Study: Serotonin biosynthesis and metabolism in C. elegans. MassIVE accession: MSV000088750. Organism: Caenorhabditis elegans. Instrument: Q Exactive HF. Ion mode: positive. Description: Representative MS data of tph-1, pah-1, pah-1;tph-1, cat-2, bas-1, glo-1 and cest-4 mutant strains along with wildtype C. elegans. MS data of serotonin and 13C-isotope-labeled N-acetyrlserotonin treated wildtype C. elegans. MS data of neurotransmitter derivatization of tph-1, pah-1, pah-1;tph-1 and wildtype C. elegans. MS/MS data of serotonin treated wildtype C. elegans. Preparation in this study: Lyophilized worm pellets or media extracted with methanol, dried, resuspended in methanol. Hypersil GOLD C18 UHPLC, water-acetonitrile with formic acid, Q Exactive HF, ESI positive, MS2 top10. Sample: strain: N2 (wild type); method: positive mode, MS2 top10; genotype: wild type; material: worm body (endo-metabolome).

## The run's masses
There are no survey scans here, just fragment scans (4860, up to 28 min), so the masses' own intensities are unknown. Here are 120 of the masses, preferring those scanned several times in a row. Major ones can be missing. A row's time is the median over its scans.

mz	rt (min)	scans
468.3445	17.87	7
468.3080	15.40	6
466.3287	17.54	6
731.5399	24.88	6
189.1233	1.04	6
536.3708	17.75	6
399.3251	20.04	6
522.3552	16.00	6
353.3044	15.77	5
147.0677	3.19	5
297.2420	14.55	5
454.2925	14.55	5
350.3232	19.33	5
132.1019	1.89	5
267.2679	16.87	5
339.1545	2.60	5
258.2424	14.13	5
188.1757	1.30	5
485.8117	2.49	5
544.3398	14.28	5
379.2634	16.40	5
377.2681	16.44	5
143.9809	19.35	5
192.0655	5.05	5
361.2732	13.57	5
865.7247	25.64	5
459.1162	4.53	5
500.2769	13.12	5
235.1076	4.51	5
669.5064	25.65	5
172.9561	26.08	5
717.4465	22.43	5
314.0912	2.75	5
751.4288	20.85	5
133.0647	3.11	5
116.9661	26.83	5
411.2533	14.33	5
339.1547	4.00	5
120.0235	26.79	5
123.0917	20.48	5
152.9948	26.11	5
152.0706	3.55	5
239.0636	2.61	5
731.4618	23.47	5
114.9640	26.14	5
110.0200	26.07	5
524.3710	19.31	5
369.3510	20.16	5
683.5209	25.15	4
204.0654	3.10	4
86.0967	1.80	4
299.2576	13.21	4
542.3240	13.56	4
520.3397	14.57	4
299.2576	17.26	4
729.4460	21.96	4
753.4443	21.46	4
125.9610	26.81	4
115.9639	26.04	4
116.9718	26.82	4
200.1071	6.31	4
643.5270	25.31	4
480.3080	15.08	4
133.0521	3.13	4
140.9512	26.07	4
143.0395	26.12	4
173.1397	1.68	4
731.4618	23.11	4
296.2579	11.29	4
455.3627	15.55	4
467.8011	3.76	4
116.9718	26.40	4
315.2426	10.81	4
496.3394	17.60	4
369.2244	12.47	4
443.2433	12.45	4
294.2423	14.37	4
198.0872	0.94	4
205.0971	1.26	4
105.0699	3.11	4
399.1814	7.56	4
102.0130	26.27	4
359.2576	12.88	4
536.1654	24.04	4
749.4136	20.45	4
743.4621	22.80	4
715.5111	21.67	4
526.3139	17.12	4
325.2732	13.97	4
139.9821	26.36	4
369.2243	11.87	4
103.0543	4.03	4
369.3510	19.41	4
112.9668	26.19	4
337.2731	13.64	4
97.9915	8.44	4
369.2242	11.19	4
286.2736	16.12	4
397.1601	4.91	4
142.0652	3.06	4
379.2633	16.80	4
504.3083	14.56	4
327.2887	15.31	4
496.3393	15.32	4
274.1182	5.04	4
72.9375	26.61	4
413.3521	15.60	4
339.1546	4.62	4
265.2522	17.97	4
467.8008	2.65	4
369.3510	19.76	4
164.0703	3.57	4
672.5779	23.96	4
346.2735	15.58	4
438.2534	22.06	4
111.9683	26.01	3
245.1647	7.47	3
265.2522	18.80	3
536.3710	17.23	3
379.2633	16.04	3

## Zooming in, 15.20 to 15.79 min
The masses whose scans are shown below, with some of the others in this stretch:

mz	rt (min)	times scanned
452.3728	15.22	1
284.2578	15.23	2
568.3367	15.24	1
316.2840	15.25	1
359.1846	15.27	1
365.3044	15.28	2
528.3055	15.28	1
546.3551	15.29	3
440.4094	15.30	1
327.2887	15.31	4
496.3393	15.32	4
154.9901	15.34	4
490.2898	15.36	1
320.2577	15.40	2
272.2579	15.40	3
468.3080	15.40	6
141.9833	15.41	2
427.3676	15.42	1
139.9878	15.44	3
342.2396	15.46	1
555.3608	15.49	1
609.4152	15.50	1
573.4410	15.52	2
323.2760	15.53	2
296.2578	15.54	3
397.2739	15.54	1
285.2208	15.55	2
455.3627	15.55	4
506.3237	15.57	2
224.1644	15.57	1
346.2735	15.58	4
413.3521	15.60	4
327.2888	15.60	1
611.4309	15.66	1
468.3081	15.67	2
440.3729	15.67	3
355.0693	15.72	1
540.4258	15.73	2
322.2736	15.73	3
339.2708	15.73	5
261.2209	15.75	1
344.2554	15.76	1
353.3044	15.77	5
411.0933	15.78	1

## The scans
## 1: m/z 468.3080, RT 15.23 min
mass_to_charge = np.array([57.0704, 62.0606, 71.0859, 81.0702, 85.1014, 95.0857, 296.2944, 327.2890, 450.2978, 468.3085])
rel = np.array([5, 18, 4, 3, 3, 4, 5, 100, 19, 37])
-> lysophosphatidylethanolamine; LPE 17:0; C22H46NO7P; [M+H]+. The spectrum gives chain length, not branching or attachment site.
Peak assignments:
- 468.3085: C22H47NO7P+ precursor
- 450.2978: C22H45NO6P+ (H2O lost)
- 327.2890: C20H39O3+
- 296.2944: C19H38NO+
- 95.0857: C7H11+
- 71.0859: C5H11+
- 62.0606: C2H8NO+
- 57.0704: C4H9+

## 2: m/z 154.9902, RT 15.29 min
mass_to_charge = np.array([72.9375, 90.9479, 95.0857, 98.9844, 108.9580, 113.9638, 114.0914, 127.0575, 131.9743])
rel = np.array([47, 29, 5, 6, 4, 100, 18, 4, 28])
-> Likely inorganic or metal-containing ion. Estimated probability 0.80.

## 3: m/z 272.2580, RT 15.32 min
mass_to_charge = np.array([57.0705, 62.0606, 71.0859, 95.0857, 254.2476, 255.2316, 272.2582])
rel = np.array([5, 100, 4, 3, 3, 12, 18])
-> Level 3: NAE 14:0 | C16H33NO2 | [M+H]+. Branching and the place of the chain on the backbone are not determined.
Peak assignments:
- 272.2582: C16H34NO2+ precursor
- 255.2316: C16H31O2+ (NH3 lost)
- 62.0606: C2H8NO+
- 57.0705: C4H9+

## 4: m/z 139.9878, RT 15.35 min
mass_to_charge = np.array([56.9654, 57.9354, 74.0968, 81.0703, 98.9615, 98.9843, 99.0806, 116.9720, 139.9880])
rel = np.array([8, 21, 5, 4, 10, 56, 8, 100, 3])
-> Likely inorganic or metal-containing ion. Estimated probability 0.80.

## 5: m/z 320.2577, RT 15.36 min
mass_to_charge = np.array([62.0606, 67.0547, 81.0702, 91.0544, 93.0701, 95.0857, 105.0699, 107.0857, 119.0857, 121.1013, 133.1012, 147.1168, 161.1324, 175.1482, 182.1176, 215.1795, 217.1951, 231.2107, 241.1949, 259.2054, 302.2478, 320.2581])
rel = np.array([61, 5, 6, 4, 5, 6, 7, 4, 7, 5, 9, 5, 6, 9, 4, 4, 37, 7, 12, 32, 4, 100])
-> NAE 18:4, C20H33NO2, [M+H]+; N-acylethanolamine by its class-specific fragments. The chain is known only by its carbons and double bonds.
Peak assignments:
- 320.2581: C20H34NO2+ precursor
- 302.2478: C20H32NO+ (H2O lost)
- 259.2054: C18H27O+ (C2H7NO lost)
- 241.1949: C18H25+
- 231.2107: C17H27+ (C3H7NO2 lost)
- 217.1951: C16H25+
- 215.1795: C16H23+
- 182.1176: C10H16NO2+
- 175.1482: C13H19+
- 161.1324: C12H17+
- 147.1168: C11H15+
- 133.1012: C10H13+
- 121.1013: C9H13+
- 119.0857: C9H11+
- 107.0857: C8H11+
- 105.0699: C8H9+
- 95.0857: C7H11+
- 93.0701: C7H9+
- 91.0544: C7H7+
- 81.0702: C6H9+
- 67.0547: C5H7+
- 62.0606: C2H8NO+

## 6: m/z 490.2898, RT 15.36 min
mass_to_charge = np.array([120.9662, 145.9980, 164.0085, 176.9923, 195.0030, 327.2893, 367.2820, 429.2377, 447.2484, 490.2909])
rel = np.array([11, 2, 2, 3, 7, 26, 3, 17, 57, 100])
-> Comes out with scan 1, and together they fit one molecule, C22H46NO7P, as [M+H]+ there and [M+Na]+ here. A weak lead: LPE 17:0, C22H46NO7P, [M+Na]+. Estimated probability 0.97.
Peak assignments:
- 490.2909: C22H46NNaO7P+ precursor
- 447.2484: C20H41NaO7P+ (C2H5N lost)
- 429.2377: C20H39NaO6P+ (C2H7NO lost)
- 367.2820: C20H40NaO4+
- 327.2893: C20H39O3+
- 195.0030: C3H9NaO6P+
- 176.9923: C3H7NaO5P+
- 145.9980: C2H6NNaO3P+

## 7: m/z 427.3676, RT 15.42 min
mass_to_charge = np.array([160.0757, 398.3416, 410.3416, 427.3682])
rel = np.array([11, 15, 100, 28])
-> Likely formula C28H46N2O ([M+H]+, ion C28H47N2O+). Estimated probability 0.88.
Chance of each structure for C28H46N2O [M+H]+:
- CCCCCCCCCCCCCCCCCC1NCCc2c1[nH]c1ccc(O)cc21 (in silico), p=0.17
- not listed, p=0.83
Peak assignments:
- 427.3682: C28H47N2O+ precursor
- 410.3416: C28H44NO+ (NH3 lost)
- 398.3416: C27H44NO+ (CH3N lost)
- 160.0757: C10H10NO+

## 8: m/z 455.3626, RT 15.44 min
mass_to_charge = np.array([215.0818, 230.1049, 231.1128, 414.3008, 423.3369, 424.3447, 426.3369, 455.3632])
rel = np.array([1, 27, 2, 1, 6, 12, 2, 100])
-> Neutral losses: CH4O to 423.3369. Ranked ion formulas (unconfirmed): C29H47N2O2+ 0.80. If right, neutral C29H46N2O2, [M+H]+. Assuming C29H47N2O2+: peaks explained: 426.3369 C28H44NO2+, 423.3369 C28H43N2O+, 231.1128 C13H15N2O2+, 215.0818 C12H11N2O2+. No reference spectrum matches.

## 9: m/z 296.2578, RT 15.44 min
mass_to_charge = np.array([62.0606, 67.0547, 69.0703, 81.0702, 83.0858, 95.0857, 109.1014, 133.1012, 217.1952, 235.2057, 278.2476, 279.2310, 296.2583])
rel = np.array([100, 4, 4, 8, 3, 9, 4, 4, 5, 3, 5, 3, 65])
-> Fragments are those of a N-acylethanolamine. Mass fits NAE 16:2, C18H33NO2, as [M+H]+. Double-bond position and branching are not determined.
Peak assignments:
- 296.2583: C18H34NO2+ precursor
- 278.2476: C18H32NO+ (H2O lost)
- 217.1952: C16H25+
- 109.1014: C8H13+
- 95.0857: C7H11+
- 81.0702: C6H9+
- 67.0547: C5H7+
- 62.0606: C2H8NO+

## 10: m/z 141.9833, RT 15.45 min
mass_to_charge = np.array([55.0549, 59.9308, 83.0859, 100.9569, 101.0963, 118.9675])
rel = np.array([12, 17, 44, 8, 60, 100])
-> Likely inorganic or metal-containing ion. Estimated probability 0.80.

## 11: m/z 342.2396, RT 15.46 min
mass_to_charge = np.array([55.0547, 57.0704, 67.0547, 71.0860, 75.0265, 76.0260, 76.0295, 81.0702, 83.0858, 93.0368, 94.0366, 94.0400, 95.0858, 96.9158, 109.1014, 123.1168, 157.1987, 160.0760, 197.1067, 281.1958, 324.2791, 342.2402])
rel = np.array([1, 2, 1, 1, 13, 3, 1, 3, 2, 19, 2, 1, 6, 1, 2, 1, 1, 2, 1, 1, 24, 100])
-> Comes out with scan 5, and together they fit one molecule, C20H33NO2, as [M+H]+ there and [M+Na]+ here. So this ion is probably C20H33NNaO2+.

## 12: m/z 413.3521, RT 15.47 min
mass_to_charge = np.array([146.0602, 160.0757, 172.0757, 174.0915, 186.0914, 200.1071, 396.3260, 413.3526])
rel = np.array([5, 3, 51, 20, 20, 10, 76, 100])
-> The ion is C27H45N2O+. Estimated probability 0.96.
Peak assignments:
- 413.3526: C27H45N2O+ precursor
- 396.3260: C27H42NO+ (NH3 lost)
- 200.1071: C13H14NO+
- 186.0914: C12H12NO+
- 174.0915: C11H12NO+
- 172.0757: C11H10NO+
- 160.0757: C10H10NO+
- 146.0602: C9H8NO+

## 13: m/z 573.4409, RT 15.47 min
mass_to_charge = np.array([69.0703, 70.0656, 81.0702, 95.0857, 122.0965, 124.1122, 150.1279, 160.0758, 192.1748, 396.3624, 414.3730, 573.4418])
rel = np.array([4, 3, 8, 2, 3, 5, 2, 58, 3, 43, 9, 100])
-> Tentative composition C38H57N2O2+. Estimated probability 0.69.
Peak assignments:
- 573.4418: C38H57N2O2+ precursor
- 414.3730: C28H48NO+
- 396.3624: C28H46N+
- 192.1748: C13H22N+
- 160.0758: C10H10NO+
- 124.1122: C8H14N+
- 122.0965: C8H12N+
- 81.0702: C6H9+
- 70.0656: C4H8N+
- 69.0703: C5H9+

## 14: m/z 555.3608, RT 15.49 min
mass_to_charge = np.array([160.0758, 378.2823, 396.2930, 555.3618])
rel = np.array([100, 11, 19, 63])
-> Ranked ion formulas (unconfirmed): C33H51N2O3S+ 0.09. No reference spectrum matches.

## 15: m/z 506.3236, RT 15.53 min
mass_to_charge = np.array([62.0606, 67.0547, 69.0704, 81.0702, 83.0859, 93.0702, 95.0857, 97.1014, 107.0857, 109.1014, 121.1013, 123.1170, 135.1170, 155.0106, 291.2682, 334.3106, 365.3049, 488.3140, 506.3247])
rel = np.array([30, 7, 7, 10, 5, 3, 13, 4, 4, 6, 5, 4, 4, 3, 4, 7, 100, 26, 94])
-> Fragments are those of a lysophosphatidylethanolamine. Mass fits LPE 20:2, C25H48NO7P, as [M+H]+.
Peak assignments:
- 506.3247: C25H49NO7P+ precursor
- 488.3140: C25H47NO6P+ (H2O lost)
- 365.3049: C23H41O3+
- 334.3106: C22H40NO+
- 291.2682: C20H35O+
- 135.1170: C10H15+
- 121.1013: C9H13+
- 109.1014: C8H13+
- 107.0857: C8H11+
- 97.1014: C7H13+
- 95.0857: C7H11+
- 83.0859: C6H11+
- 81.0702: C6H9+
- 69.0704: C5H9+
- 67.0547: C5H7+
- 62.0606: C2H8NO+

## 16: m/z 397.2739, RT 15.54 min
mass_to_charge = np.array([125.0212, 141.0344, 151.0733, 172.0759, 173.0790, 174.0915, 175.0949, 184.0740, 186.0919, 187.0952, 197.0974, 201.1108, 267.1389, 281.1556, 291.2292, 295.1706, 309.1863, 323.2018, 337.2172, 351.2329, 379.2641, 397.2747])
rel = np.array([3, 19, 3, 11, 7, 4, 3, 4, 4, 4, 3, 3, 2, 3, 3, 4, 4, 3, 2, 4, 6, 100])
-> Neutral losses: H2O to 379.2641, C2H6O to 351.2329. Formula: undetermined. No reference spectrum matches.

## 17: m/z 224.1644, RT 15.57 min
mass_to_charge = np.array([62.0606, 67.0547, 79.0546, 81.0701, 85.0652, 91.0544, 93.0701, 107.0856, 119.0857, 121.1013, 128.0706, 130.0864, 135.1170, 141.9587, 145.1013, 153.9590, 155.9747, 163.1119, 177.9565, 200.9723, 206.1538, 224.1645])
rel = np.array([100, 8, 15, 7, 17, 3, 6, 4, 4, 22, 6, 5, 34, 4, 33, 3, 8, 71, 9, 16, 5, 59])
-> The ion is C13H22NO2+. Estimated probability 0.99.
Peak assignments:
- 224.1645: C13H22NO2+ precursor
- 206.1538: C13H20NO+ (H2O lost)
- 163.1119: C11H15O+ (C2H7NO lost)
- 145.1013: C11H13+
- 135.1170: C10H15+ (C3H7NO2 lost)
- 130.0864: C6H12NO2+ (C7H10 lost)
- 128.0706: C6H10NO2+ (C7H12 lost)
- 121.1013: C9H13+
- 119.0857: C9H11+
- 107.0856: C8H11+
- 93.0701: C7H9+
- 85.0652: C5H9O+
- 81.0701: C6H9+
- 79.0546: C6H7+
- 67.0547: C5H7+
- 62.0606: C2H8NO+

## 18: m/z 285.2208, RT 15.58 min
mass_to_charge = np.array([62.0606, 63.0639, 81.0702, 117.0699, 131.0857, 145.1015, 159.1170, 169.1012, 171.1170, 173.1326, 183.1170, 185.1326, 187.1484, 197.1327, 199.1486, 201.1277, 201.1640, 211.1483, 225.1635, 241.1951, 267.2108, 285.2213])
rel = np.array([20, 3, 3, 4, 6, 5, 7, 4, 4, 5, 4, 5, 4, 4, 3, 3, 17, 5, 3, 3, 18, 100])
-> The ion is C20H29O+. Estimated probability 1.00.
Peak assignments:
- 285.2213: C20H29O+ precursor
- 267.2108: C20H27+ (H2O lost)
- 241.1951: C18H25+ (C2H4O lost)
- 225.1635: C17H21+ (C3H8O lost)
- 211.1483: C16H19+ (C4H10O lost)
- 201.1640: C15H21+ (C5H8O lost)
- 201.1277: C14H17O+ (C6H12 lost)
- 199.1486: C15H19+ (C5H10O lost)
- 197.1327: C15H17+ (C5H12O lost)
- 187.1484: C14H19+ (C6H10O lost)
- 185.1326: C14H17+
- 183.1170: C14H15+
- 173.1326: C13H17+
- 171.1170: C13H15+
- 169.1012: C13H13+
- 159.1170: C12H15+
- 145.1015: C11H13+
- 131.0857: C10H11+
- 117.0699: C9H9+
- 81.0702: C6H9+

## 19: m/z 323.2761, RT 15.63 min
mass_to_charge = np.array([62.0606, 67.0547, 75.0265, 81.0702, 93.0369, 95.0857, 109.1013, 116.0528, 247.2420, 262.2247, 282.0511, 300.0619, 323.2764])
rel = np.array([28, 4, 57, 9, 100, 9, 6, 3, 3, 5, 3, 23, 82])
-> Tentative composition C20H36NO2+. What was isolated is the M+1 isotope of that ion.

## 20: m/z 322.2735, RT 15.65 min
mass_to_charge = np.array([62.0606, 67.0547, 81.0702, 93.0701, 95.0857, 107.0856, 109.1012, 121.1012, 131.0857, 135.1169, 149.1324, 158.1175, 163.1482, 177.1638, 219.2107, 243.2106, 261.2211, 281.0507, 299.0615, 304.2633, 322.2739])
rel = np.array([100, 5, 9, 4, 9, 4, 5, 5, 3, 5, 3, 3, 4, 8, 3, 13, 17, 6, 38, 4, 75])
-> [M+H]+ of NAE 18:3, C20H35NO2 (rule-based lipid annotation). The chain is known only by its carbons and double bonds.
Peak assignments:
- 322.2739: C20H36NO2+ precursor
- 261.2211: C18H29O+ (C2H7NO lost)
- 243.2106: C18H27+
- 177.1638: C13H21+
- 163.1482: C12H19+
- 135.1169: C10H15+
- 121.1012: C9H13+
- 109.1012: C8H13+
- 107.0856: C8H11+
- 95.0857: C7H11+
- 93.0701: C7H9+
- 81.0702: C6H9+
- 67.0547: C5H7+
- 62.0606: C2H8NO+

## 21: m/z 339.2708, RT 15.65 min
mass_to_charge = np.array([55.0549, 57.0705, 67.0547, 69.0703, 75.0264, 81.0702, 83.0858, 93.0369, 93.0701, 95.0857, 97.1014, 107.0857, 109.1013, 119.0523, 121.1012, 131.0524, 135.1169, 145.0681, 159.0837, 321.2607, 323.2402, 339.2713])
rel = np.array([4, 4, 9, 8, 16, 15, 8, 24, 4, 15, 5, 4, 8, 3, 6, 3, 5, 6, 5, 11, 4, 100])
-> Formula only (level 4): ion C21H39OS+; adduct uncertain.
Peak assignments:
- 339.2713: C21H39OS+ precursor
- 323.2402: C20H35OS+ (CH4 lost)
- 321.2607: C21H37S+ (H2O lost)
- 159.0837: C8H15OS+
- 145.0681: C7H13OS+
- 135.1169: C10H15+
- 131.0524: C6H11OS+
- 121.1012: C9H13+
- 119.0523: C5H11OS+
- 109.1013: C8H13+
- 107.0857: C8H11+
- 97.1014: C7H13+
- 95.0857: C7H11+
- 93.0701: C7H9+
- 93.0369: C3H9OS+
- 83.0858: C6H11+
- 81.0702: C6H9+
- 75.0264: C3H7S+
- 69.0703: C5H9+
- 67.0547: C5H7+
- 57.0705: C4H9+
- 55.0549: C4H7+

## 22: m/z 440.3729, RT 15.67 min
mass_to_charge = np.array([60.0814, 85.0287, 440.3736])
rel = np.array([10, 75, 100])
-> Lipid: CAR 19:1 (C26H49NO4, [M+H]+).
Peak assignments:
- 440.3736: C26H50NO4+ precursor
- 85.0287: C4H5O2+
- 60.0814: C3H10N+

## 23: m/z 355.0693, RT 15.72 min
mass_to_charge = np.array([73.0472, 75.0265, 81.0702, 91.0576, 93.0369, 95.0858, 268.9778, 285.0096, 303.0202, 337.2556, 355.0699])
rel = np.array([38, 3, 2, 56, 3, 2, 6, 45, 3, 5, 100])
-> Likely siloxane background ion. Estimated probability 0.95.

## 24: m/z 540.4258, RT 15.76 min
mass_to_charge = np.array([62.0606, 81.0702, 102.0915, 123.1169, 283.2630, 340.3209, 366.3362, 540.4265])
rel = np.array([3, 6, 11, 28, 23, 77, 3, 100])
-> The ion is C31H58NO6+. Estimated probability 0.99. Class: Fatty Acyls.
Peak assignments:
- 540.4265: C31H58NO6+ precursor
- 340.3209: C21H42NO2+
- 283.2630: C18H35O2+
- 123.1169: C9H15+
- 102.0915: C5H12NO+
- 81.0702: C6H9+

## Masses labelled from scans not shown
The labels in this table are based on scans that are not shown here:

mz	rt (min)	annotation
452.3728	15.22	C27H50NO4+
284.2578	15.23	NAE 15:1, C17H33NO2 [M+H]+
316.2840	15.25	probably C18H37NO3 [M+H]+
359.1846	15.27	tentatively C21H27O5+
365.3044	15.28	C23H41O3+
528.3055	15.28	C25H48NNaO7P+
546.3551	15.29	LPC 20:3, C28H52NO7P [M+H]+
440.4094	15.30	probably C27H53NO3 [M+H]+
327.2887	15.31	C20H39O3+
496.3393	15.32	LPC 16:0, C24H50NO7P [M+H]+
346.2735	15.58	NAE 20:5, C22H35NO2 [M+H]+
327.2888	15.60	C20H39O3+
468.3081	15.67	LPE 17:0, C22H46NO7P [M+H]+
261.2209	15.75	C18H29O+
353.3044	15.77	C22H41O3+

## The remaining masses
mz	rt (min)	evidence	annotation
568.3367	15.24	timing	probably [M+Na]+ of the molecule that gives 546.3551 (LPC 20:3)
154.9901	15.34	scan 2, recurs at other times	probably an inorganic or metal-containing ion (perhaps background, or a peak's tail)
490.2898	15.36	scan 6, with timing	probably [M+Na]+ of the molecule that gives 468.3080 (LPE 17:0)
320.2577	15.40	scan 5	NAE 18:4, C20H33NO2 [M+H]+
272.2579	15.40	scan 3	NAE 14:0, C16H33NO2 [M+H]+
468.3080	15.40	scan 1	LPE 17:0, C22H46NO7P [M+H]+
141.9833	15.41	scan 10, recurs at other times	probably an inorganic or metal-containing ion (perhaps background, or a peak's tail)
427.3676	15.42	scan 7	probably C28H46N2O [M+H]+
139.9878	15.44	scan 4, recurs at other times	probably an inorganic or metal-containing ion (perhaps background, or a peak's tail)
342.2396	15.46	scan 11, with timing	probably [M+Na]+ of the molecule that gives 320.2577 (NAE 18:4)
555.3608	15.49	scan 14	unlabelled
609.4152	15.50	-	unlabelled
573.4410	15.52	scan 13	tentatively C38H57N2O2+
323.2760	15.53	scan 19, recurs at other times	perhaps an isotope peak of C20H36NO2+ (perhaps background, or a peak's tail)
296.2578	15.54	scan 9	NAE 16:2, C18H33NO2 [M+H]+
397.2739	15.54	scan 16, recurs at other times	unlabelled (perhaps background, or a peak's tail)
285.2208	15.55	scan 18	C20H29O+
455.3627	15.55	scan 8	unlabelled
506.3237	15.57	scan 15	LPE 20:2, C25H48NO7P [M+H]+
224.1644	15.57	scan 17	C13H22NO2+
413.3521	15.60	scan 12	C27H45N2O+
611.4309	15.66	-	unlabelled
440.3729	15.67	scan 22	CAR 19:1, C26H49NO4 [M+H]+
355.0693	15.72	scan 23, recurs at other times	probably a siloxane background ion (perhaps background, or a peak's tail)
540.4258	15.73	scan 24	C31H58NO6+
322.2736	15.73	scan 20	NAE 18:3, C20H35NO2 [M+H]+
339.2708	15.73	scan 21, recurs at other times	C21H39OS+ (perhaps background, or a peak's tail)
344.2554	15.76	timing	probably [M+Na]+ of the molecule that gives 322.2736 (NAE 18:3)
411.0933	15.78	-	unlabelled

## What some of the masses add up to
- At 15.29 min, 2 masses probably come from one molecule, LPC 20:3 (C28H52NO7P): 546.3551 [M+H]+ and 568.3367 [M+Na]+.
- At 15.40 min, 2 masses probably come from one molecule, NAE 18:4 (C20H33NO2): 320.2577 [M+H]+ and 342.2396 [M+Na]+.
- At 15.40 min, 2 masses probably come from one molecule, LPE 17:0 (C22H46NO7P): 468.3080 [M+H]+ and 490.2898 [M+Na]+.
- At 15.73 min, 2 masses probably come from one molecule, NAE 18:3 (C20H35NO2): 322.2736 [M+H]+ and 344.2554 [M+Na]+.